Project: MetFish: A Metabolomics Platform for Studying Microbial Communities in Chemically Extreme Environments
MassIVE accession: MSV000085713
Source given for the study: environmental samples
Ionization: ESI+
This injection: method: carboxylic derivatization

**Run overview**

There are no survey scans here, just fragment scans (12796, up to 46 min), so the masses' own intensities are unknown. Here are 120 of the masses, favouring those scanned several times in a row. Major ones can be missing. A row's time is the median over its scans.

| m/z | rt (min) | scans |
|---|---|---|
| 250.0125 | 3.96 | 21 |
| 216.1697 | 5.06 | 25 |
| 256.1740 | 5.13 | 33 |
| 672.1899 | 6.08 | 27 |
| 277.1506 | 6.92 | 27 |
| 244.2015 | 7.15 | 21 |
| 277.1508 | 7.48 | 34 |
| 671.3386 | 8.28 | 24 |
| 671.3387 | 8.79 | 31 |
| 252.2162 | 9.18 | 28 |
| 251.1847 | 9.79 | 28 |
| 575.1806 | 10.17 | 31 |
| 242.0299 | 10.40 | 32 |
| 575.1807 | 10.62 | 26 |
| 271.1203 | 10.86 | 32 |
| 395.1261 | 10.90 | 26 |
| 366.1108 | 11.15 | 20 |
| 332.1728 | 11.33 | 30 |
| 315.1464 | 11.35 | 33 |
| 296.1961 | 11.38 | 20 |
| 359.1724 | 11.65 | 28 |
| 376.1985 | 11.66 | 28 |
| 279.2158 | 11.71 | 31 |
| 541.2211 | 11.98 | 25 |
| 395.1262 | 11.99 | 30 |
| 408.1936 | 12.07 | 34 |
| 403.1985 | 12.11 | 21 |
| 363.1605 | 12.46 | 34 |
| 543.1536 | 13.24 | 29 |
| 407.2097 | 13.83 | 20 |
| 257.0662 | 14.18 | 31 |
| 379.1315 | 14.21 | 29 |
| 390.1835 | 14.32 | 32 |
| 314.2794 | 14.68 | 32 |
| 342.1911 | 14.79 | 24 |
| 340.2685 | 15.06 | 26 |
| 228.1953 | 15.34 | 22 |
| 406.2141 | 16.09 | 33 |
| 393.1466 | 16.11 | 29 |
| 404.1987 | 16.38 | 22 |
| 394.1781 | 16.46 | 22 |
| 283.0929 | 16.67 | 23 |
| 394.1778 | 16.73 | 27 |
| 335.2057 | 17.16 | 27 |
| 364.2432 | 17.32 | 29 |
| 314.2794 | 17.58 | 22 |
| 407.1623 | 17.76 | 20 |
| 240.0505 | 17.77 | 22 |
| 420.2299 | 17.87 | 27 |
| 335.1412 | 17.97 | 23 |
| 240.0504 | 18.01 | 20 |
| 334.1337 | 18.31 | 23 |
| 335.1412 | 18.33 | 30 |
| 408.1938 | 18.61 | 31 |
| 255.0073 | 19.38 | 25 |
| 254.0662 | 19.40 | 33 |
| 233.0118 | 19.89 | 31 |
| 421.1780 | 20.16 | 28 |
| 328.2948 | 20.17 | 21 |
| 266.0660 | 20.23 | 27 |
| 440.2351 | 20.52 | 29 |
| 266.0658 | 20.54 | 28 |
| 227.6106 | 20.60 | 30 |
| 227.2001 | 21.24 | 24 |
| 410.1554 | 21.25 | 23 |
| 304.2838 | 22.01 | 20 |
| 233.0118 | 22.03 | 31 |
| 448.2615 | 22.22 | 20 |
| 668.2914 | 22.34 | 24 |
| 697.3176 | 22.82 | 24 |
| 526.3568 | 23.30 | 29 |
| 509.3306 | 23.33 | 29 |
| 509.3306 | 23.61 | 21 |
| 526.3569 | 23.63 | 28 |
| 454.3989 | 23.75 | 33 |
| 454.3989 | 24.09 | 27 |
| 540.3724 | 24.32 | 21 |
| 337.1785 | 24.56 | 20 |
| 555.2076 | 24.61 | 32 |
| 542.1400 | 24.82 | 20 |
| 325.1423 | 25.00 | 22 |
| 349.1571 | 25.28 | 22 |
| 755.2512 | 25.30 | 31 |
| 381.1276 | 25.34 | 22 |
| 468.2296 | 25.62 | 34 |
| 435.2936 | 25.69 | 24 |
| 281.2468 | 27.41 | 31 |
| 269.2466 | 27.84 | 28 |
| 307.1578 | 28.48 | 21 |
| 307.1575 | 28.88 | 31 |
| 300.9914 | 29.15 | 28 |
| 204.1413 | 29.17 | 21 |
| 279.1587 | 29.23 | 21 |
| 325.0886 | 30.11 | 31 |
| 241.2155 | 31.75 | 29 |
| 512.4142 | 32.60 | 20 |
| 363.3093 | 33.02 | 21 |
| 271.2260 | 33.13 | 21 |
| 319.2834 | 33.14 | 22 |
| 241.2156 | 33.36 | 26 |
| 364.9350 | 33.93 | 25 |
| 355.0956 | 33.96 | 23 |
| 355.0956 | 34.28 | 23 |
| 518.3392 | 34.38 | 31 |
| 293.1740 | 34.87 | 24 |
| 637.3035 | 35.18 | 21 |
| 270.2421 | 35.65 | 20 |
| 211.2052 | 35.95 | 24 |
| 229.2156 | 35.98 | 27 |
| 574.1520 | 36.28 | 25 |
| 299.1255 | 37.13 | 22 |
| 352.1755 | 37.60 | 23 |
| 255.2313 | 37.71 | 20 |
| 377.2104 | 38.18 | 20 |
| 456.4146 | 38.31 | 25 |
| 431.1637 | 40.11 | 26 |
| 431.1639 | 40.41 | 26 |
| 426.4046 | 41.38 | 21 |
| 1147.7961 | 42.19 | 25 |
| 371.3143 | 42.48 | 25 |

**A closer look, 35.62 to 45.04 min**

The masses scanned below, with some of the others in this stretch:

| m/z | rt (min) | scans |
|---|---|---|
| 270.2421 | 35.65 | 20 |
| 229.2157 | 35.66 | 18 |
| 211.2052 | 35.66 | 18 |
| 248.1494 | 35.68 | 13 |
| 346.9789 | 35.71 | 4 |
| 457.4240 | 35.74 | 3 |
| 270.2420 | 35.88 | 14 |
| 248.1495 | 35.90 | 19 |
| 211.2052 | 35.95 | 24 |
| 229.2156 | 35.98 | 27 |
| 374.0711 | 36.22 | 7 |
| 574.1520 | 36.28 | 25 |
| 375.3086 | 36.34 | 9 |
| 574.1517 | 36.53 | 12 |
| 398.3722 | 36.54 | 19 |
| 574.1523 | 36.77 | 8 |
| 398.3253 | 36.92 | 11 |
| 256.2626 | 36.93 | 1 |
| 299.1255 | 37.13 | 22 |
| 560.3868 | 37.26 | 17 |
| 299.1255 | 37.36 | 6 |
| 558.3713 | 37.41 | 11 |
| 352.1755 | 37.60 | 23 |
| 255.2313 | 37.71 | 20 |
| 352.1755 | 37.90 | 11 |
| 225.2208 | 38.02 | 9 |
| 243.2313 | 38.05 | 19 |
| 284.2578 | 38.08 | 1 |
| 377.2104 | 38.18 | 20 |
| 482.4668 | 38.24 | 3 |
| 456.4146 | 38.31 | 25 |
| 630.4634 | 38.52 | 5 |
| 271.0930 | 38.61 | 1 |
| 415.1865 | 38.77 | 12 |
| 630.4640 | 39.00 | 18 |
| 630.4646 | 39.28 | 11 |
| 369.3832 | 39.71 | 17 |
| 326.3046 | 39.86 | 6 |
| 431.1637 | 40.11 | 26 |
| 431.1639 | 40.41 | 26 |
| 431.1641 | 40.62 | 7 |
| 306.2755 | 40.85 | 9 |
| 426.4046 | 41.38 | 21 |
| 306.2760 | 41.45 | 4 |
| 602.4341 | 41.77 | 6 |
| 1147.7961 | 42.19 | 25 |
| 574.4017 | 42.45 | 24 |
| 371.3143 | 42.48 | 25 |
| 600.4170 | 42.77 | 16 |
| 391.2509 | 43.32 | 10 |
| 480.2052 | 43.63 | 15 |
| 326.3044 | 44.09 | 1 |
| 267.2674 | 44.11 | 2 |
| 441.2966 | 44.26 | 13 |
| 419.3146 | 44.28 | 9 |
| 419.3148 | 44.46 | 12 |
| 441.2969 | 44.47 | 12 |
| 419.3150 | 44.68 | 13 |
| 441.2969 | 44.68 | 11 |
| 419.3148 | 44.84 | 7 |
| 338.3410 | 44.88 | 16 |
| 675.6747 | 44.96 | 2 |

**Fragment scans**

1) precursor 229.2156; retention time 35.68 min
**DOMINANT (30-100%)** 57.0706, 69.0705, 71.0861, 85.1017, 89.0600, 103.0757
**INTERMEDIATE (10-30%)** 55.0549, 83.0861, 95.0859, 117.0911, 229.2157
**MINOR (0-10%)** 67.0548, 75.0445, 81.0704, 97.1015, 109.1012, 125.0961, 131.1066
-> C14H28O2, [M+H]+: Myristic acid or an isomer (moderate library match). CCCCCCCCCCCCCC(=O)O Could also be FA 14:0. Compound class: Lipids and lipid-like molecules > Fatty Acyls.
Peaks: 229.2157 C14H29O2+ precursor | 103.0757 C5H11O2+ loss of C9H18 | 97.1015 C7H13+ loss of C7H16O2 | 95.0859 C7H11+ | 85.1017 C6H13+ loss of C8H16O2 | 83.0861 C6H11+ loss of C8H18O2 | 81.0704 C6H9+ | 71.0861 C5H11+ loss of C9H18O2 | 69.0705 C5H9+ loss of C9H20O2 | 57.0706 C4H9+ loss of C10H20O2 | 55.0549 C4H7+ loss of C10H22O2

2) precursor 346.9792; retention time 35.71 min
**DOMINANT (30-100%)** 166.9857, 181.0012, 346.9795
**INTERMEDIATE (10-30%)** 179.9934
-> Tentative formulas, best first: C8H10N2NaO8P2+ 0.08.

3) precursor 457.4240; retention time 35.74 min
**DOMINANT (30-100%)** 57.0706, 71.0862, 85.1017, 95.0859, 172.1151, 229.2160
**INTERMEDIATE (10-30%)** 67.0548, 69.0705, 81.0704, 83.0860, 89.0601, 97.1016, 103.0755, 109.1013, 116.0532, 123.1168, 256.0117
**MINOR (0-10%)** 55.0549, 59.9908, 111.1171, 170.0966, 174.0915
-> Elutes with scan 1, and the two masses fit one molecule, C14H28O2, as [M+H]+ there and [2M+H]+ here. The ion is then C28H57O4+.
Peaks: 229.2160 C14H29O2+ | 123.1168 C9H15+ | 111.1171 C8H15+ | 109.1013 C8H13+ | 103.0755 C5H11O2+ | 97.1016 C7H13+ | 95.0859 C7H11+ | 85.1017 C6H13+ | 83.0860 C6H11+ | 81.0704 C6H9+ | 71.0862 C5H11+ | 69.0705 C5H9+ | 67.0548 C5H7+ | 57.0706 C4H9+ | 55.0549 C4H7+

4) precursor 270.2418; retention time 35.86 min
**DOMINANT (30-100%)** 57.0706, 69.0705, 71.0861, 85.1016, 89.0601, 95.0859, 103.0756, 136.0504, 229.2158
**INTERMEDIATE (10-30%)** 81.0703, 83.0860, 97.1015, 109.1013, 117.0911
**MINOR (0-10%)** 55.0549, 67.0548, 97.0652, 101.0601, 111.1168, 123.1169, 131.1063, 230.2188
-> Ion formula C16H32NO2+; adduct and structure open. (p = 1.00).
Peaks: 229.2158 C14H29O2+ loss of C2H3N | 131.1063 C7H15O2+ loss of C9H17N | 123.1169 C9H15+ loss of C7H17NO2 | 117.0911 C6H13O2+ loss of C10H19N | 111.1168 C8H15+ loss of C8H17NO2 | 109.1013 C8H13+ loss of C8H19NO2 | 103.0756 C5H11O2+ loss of C11H21N | 101.0601 C5H9O2+ loss of C11H23N | 97.1015 C7H13+ loss of C9H19NO2 | 97.0652 C6H9O+ loss of C10H23NO | 95.0859 C7H11+ loss of C9H21NO2 | 85.1016 C6H13+ loss of C10H19NO2 | 83.0860 C6H11+ loss of C10H21NO2 | 81.0703 C6H9+ loss of C10H23NO2 | 71.0861 C5H11+ loss of C11H21NO2 | 69.0705 C5H9+ | 67.0548 C5H7+ | 57.0706 C4H9+ | 55.0549 C4H7+

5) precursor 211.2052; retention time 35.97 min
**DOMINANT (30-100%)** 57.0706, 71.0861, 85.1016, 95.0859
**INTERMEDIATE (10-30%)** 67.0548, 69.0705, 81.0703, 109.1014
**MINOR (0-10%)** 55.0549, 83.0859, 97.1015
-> Ion formula C14H27O+; adduct and structure open. (p = 1.00). Likely class: Fatty Acyls.
Peaks: 109.1014 C8H13+ loss of C6H14O | 97.1015 C7H13+ loss of C7H14O | 95.0859 C7H11+ loss of C7H16O | 85.1016 C6H13+ loss of C8H14O | 83.0859 C6H11+ loss of C8H16O | 81.0703 C6H9+ loss of C8H18O | 71.0861 C5H11+ loss of C9H16O | 69.0705 C5H9+ loss of C9H18O | 67.0548 C5H7+ loss of C9H20O | 57.0706 C4H9+ loss of C10H18O | 55.0549 C4H7+ loss of C10H20O

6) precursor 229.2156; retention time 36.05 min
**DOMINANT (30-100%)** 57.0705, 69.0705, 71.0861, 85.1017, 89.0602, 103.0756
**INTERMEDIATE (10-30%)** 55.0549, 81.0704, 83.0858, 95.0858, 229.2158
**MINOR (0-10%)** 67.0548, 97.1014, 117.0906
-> Level 3: C14H28O2 | [M+H]+ | Myristic acid or isomer | CCCCCCCCCCCCCC(=O)O Shorthand FA 14:0. Alternative with the same formula: FA 14:0.
Peaks: 229.2158 C14H29O2+ precursor | 103.0756 C5H11O2+ loss of C9H18 | 97.1014 C7H13+ loss of C7H16O2 | 95.0858 C7H11+ | 85.1017 C6H13+ loss of C8H16O2 | 83.0858 C6H11+ loss of C8H18O2 | 81.0704 C6H9+ | 71.0861 C5H11+ loss of C9H18O2 | 69.0705 C5H9+ loss of C9H20O2 | 57.0705 C4H9+ loss of C10H20O2 | 55.0549 C4H7+ loss of C10H22O2

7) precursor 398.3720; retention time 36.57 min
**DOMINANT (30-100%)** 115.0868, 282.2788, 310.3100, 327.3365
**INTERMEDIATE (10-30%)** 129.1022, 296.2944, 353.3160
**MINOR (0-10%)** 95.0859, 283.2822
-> Neutral losses: C2H7N to 353.3160. Low-mass fragments fit 129.1022 C6H13N2O+, 115.0868 C5H11N2O+.

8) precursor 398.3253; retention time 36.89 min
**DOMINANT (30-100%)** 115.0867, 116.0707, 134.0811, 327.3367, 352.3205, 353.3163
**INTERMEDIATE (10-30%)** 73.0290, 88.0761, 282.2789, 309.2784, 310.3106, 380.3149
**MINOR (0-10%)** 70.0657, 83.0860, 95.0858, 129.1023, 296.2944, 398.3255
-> Ion formula C23H44NO4+; adduct and structure open. (p = 1.00).
Peaks: 398.3255 C23H44NO4+ precursor | 310.3106 C20H40NO+ loss of C3H4O3 | 309.2784 C20H37O2+ loss of C3H7NO2 | 296.2944 C19H38NO+ loss of C4H6O3 | 282.2789 C18H36NO+ loss of C5H8O3 | 134.0811 C5H12NO3+ | 116.0707 C5H10NO2+ | 95.0858 C7H11+ | 88.0761 C4H10NO+ | 83.0860 C6H11+ | 73.0290 C3H5O2+ | 70.0657 C4H8N+

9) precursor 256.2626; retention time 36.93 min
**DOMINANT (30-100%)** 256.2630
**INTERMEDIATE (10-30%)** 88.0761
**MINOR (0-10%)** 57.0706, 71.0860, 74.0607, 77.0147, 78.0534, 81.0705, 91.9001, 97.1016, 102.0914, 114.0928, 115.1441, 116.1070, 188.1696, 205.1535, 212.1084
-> [M+H]+ of C16H33NO; probably Palmitamide, CCCCCCCCCCCCCCCC(N)=O or a near isomer. (p = 0.85). Likely class: Fatty Acyls.
Peaks: 256.2630 C16H34NO+ precursor | 116.1070 C6H14NO+ loss of C10H20 | 102.0914 C5H12NO+ loss of C11H22 | 97.1016 C7H13+ loss of C9H21NO | 88.0761 C4H10NO+ loss of C12H24 | 81.0705 C6H9+ | 74.0607 C3H8NO+ loss of C13H26 | 71.0860 C5H11+ loss of C11H23NO | 57.0706 C4H9+ loss of C12H25NO

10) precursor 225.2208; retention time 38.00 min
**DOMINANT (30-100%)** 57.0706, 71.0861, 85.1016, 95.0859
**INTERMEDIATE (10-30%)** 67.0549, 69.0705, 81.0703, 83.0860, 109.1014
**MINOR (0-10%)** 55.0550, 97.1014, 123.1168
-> Ion formula C15H29O+; adduct and structure open. (p = 1.00). Likely class: Fatty Acyls.
Peaks: 123.1168 C9H15+ loss of C6H14O | 109.1014 C8H13+ loss of C7H16O | 97.1014 C7H13+ loss of C8H16O | 95.0859 C7H11+ loss of C8H18O | 85.1016 C6H13+ loss of C9H16O | 83.0860 C6H11+ loss of C9H18O | 81.0703 C6H9+ loss of C9H20O | 71.0861 C5H11+ loss of C10H18O | 69.0705 C5H9+ loss of C10H20O | 67.0549 C5H7+ loss of C10H22O | 57.0706 C4H9+ loss of C11H20O | 55.0550 C4H7+ loss of C11H22O

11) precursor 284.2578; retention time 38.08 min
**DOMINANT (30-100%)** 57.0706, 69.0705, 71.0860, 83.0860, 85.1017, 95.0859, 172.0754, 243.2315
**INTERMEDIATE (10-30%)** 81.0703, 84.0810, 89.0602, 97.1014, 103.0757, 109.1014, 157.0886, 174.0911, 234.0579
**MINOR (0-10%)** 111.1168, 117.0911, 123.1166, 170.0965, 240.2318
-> Best ion formula, uncertain: C17H34NO2+. This ion alone may not settle the call. (p = 0.81).
Peaks: 243.2315 C15H31O2+ loss of C2H3N | 240.2318 C15H30NO+ loss of C2H4O | 123.1166 C9H15+ loss of C8H19NO2 | 117.0911 C6H13O2+ loss of C11H21N | 111.1168 C8H15+ loss of C9H19NO2 | 109.1014 C8H13+ loss of C9H21NO2 | 103.0757 C5H11O2+ loss of C12H23N | 97.1014 C7H13+ loss of C10H21NO2 | 95.0859 C7H11+ loss of C10H23NO2 | 85.1017 C6H13+ loss of C11H21NO2 | 83.0860 C6H11+ | 81.0703 C6H9+ | 71.0860 C5H11+ | 69.0705 C5H9+ | 57.0706 C4H9+

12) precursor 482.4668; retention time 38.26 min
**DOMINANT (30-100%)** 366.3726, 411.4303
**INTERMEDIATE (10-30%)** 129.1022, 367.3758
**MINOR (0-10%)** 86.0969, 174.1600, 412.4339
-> Low-mass fragments fit 174.1600 C8H20N3O+, 129.1022 C6H13N2O+.

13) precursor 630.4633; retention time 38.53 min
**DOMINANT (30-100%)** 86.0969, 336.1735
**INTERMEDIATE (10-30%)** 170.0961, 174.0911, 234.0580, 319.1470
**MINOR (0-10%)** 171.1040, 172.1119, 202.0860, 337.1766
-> Ion formula C37H64N3O3S+; adduct and structure open. (p = 0.98). Likely class: Naphthalenes.
Peaks: 336.1735 C22H24O3+• | 234.0580 C12H12NO2S+ | 202.0860 C12H12NO2+ | 174.0911 C11H12NO+ | 172.1119 C12H14N+ | 170.0961 C12H12N+ | 86.0969 C5H12N+

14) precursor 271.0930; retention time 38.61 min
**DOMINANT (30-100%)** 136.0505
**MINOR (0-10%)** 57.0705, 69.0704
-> The ion at 136.0505 would be the monomer if this is a proton-bound dimer. Low-mass fragments fit 69.0704 C5H9+, 57.0705 C4H9+.

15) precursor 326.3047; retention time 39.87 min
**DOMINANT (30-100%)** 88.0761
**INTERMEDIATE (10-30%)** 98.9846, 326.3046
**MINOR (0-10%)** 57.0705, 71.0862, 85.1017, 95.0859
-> Ion formula C20H40NO2+; adduct and structure open. (p = 1.00).
Peaks: 326.3046 C20H40NO2+ precursor | 95.0859 C7H11+ | 88.0761 C4H10NO+ | 85.1017 C6H13+ | 71.0862 C5H11+ | 57.0705 C4H9+

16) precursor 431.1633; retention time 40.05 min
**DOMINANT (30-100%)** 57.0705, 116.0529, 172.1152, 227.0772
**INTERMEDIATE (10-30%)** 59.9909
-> Low-mass fragments fit 57.0705 C4H9+. Tentative formulas, best first: C22H27N2O5S+ 0.15.

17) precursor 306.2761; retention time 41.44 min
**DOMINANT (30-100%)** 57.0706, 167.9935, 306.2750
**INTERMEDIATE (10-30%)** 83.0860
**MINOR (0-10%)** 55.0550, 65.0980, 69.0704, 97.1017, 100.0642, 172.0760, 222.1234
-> Low-mass fragments fit 97.1017 C7H13+, 83.0860 C6H11+, 69.0704 C5H9+.

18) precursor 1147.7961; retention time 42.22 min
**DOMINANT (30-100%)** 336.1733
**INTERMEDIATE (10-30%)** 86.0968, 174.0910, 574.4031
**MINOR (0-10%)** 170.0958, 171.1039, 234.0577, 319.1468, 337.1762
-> Ion formula C66H111N6O6S2+; adduct and structure open. (p = 0.91).
Peaks: 174.0910 C11H12NO+ | 86.0968 C5H12N+
Candidates for C33H55N3O3S [2M+H]+, with the chance of each: CCCCCCCCCCCCCCCC(=O)NCCCCCNS(=O)(=O)c1cccc2c(N(C)C)cccc12 (in silico): 0.20 | something else: 0.80

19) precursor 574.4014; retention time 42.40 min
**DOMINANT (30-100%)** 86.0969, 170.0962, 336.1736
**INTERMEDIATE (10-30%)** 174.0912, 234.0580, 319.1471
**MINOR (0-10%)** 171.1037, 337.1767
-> Likely formula C33H55N3O3S ([M+H]+, ion C33H56N3O3S+). (p = 0.98). Likely class: Naphthalenes.
Peaks: 336.1736 C17H26N3O2S+ | 319.1471 C17H23N2O2S+ | 234.0580 C12H12NO2S+ | 174.0912 C11H12NO+ | 170.0962 C12H12N+ | 86.0969 C5H12N+
Candidates for C33H55N3O3S [M+H]+, with the chance of each: CCCCCCCCCCCCCCCC(=O)NCCCCCNS(=O)(=O)c1cccc2c(N(C)C)cccc12 (in silico): 0.22 | something else: 0.78

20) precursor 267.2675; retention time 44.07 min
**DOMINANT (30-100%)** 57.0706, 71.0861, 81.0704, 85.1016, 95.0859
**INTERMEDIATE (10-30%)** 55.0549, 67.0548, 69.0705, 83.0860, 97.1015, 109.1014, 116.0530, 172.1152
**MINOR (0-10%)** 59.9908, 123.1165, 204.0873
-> Ion formula C18H35O+; adduct and structure open. (p = 1.00). Likely class: Fatty Acyls.
Peaks: 123.1165 C9H15+ loss of C9H20O | 109.1014 C8H13+ loss of C10H22O | 97.1015 C7H13+ loss of C11H22O | 95.0859 C7H11+ loss of C11H24O | 85.1016 C6H13+ loss of C12H22O | 83.0860 C6H11+ loss of C12H24O | 81.0704 C6H9+ loss of C12H26O | 71.0861 C5H11+ loss of C13H24O | 69.0705 C5H9+ loss of C13H26O | 67.0548 C5H7+ | 57.0706 C4H9+ | 55.0549 C4H7+

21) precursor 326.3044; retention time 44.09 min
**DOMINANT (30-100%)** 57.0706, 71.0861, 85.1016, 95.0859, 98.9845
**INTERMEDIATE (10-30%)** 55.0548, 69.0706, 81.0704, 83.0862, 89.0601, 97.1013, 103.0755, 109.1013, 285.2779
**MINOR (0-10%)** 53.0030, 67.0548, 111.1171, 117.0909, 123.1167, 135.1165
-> Ion formula C20H40NO2+; adduct and structure open. (p = 0.99).
Peaks: 135.1165 C10H15+ | 123.1167 C9H15+ | 117.0909 C6H13O2+ | 111.1171 C8H15+ | 109.1013 C8H13+ | 103.0755 C5H11O2+ | 97.1013 C7H13+ | 95.0859 C7H11+ | 85.1016 C6H13+ | 83.0862 C6H11+ | 81.0704 C6H9+ | 71.0861 C5H11+ | 69.0706 C5H9+ | 67.0548 C5H7+ | 57.0706 C4H9+ | 55.0548 C4H7+ | 53.0030 C3HO+

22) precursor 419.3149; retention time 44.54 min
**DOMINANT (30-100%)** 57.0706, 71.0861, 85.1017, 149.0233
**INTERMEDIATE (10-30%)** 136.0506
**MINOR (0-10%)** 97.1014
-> Ion formula C26H43O4+; adduct and structure open. (p = 1.00). Likely class: Benzene and substituted derivatives.
Peaks: 149.0233 C8H5O3+ | 97.1014 C7H13+ | 85.1017 C6H13+ | 71.0861 C5H11+ | 57.0706 C4H9+

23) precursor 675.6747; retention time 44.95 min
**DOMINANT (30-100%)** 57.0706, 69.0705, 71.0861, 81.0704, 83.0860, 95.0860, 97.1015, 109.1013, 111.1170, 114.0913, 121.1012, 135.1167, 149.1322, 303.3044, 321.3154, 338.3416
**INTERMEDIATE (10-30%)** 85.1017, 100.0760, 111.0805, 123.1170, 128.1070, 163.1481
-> Ion formula C44H87N2O2+; adduct and structure open. (p = 0.99). Likely class: Fatty Acyls.
Peaks: 338.3416 C22H44NO+ | 321.3154 C22H41O+ | 303.3044 C22H39+ | 163.1481 C12H19+ | 149.1322 C11H17+ | 135.1167 C10H15+ | 128.1070 C7H14NO+ | 123.1170 C9H15+ | 121.1012 C9H13+ | 114.0913 C6H12NO+ | 111.1170 C8H15+ | 111.0805 C7H11O+ | 109.1013 C8H13+ | 100.0760 C5H10NO+ | 97.1015 C7H13+ | 95.0860 C7H11+ | 85.1017 C6H13+ | 83.0860 C6H11+ | 81.0704 C6H9+ | 71.0861 C5H11+ | 69.0705 C5H9+ | 57.0706 C4H9+

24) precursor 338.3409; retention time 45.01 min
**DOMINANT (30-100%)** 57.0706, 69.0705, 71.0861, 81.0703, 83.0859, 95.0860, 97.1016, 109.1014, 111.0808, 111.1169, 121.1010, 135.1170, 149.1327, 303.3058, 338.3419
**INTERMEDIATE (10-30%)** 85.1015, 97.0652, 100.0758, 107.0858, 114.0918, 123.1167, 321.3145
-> [M+H]+ of FA 22:1 amide, C22H43NO; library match, given at the level the spectrum supports.
Peaks: 338.3419 C22H44NO+ precursor | 303.3058 C22H39+ loss of H2O + NH3 | 149.1327 C11H17+ | 135.1170 C10H15+ | 123.1167 C9H15+ | 121.1010 C9H13+ | 114.0918 C6H12NO+ | 111.1169 C8H15+ | 111.0808 C7H11O+ | 109.1014 C8H13+ | 107.0858 C8H11+ | 100.0758 C5H10NO+ | 97.1016 C7H13+ | 97.0652 C6H9O+ | 95.0860 C7H11+ | 85.1015 C6H13+ | 83.0859 C6H11+ | 81.0703 C6H9+ | 71.0861 C5H11+ | 69.0705 C5H9+ | 57.0706 C4H9+

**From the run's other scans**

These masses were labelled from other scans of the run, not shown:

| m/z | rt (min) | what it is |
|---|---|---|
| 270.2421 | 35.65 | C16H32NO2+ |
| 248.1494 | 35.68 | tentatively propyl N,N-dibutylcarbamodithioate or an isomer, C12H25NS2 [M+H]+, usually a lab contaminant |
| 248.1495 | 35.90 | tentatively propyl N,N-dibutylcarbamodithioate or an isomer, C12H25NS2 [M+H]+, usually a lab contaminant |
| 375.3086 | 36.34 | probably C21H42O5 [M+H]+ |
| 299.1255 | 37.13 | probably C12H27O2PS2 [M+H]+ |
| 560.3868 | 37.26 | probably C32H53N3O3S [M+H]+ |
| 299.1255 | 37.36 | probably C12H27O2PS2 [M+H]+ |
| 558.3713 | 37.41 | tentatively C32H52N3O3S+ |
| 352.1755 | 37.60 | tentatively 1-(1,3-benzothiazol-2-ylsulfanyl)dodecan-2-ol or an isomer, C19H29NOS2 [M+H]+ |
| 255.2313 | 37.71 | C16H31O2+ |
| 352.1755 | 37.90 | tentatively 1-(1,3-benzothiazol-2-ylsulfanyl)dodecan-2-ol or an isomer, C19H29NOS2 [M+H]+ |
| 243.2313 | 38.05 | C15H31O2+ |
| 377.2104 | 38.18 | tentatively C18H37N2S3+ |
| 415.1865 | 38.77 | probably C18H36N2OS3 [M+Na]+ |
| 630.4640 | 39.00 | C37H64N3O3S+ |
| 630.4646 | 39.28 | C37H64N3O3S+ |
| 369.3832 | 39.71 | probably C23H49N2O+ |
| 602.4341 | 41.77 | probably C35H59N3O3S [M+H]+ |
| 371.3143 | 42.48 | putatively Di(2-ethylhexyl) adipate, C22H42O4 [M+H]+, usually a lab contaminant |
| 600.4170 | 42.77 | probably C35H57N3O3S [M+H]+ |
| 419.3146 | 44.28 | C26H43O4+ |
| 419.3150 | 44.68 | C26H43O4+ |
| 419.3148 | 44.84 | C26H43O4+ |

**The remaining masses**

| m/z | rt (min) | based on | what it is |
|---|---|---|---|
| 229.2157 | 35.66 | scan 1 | tentatively Myristic acid or an isomer, C14H28O2 [M+H]+ |
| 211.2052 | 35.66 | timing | probably [M+H-H2O]+ of the molecule that gives 229.2157 (tentatively Myristic acid or an isomer) |
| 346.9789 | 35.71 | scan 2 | unlabelled |
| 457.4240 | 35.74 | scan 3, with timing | probably [2M+H]+ of the molecule that gives 229.2157 (tentatively Myristic acid or an isomer) |
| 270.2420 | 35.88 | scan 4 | C16H32NO2+ |
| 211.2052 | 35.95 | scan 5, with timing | probably [M+H-H2O]+ of the molecule that gives 229.2156 (tentatively Myristic acid or an isomer) |
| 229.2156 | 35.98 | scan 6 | tentatively Myristic acid or an isomer, C14H28O2 [M+H]+ |
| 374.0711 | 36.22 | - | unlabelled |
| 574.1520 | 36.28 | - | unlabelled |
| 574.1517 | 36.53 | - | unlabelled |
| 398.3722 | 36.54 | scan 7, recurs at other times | unlabelled (perhaps background, or a peak's tail) |
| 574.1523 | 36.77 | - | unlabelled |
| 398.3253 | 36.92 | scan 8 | C23H44NO4+ |
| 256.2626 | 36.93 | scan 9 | likely Palmitamide or an isomer, C16H33NO [M+H]+, usually a lab contaminant |
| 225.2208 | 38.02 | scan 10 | C15H29O+ |
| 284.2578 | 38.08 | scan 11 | tentatively C17H34NO2+ |
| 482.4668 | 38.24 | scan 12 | unlabelled |
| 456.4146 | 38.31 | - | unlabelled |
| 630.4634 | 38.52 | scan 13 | C37H64N3O3S+ |
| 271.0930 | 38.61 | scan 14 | unlabelled |
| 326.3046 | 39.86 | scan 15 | C20H40NO2+ |
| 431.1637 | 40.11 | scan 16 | unlabelled |
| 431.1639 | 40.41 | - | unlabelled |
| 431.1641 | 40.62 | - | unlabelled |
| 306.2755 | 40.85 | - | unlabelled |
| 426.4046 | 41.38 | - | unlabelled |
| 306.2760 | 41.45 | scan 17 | unlabelled |
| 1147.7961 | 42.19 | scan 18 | C66H111N6O6S2+ |
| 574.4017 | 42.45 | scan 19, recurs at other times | probably C33H55N3O3S [M+H]+ (perhaps background, or a peak's tail) |
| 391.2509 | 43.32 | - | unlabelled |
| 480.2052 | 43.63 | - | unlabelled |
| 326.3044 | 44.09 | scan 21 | C20H40NO2+ |
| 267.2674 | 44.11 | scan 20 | C18H35O+ |
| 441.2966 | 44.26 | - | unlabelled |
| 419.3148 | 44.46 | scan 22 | C26H43O4+ |
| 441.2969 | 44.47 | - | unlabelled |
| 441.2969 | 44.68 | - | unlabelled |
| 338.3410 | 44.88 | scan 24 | putatively FA 22:1 amide, C22H43NO [M+H]+, usually a lab contaminant |
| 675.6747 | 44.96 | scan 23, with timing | probably [2M+H]+ of the molecule that gives 338.3410 (putatively FA 22:1 amide), usually a lab contaminant |

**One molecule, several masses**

- At 35.66 min, 3 masses probably come from one molecule, tentatively Myristic acid or an isomer (C14H28O2): 229.2157 [M+H]+, 211.2052 [M+H-H2O]+ and 457.4240 [2M+H]+.
- At 35.98 min, 2 masses probably come from one molecule, tentatively Myristic acid or an isomer (C14H28O2): 229.2156 [M+H]+ and 211.2052 [M+H-H2O]+.
- At 44.88 min, 2 masses probably come from one molecule, putatively FA 22:1 amide (C22H43NO), usually a lab contaminant: 338.3410 [M+H]+ and 675.6747 [2M+H]+.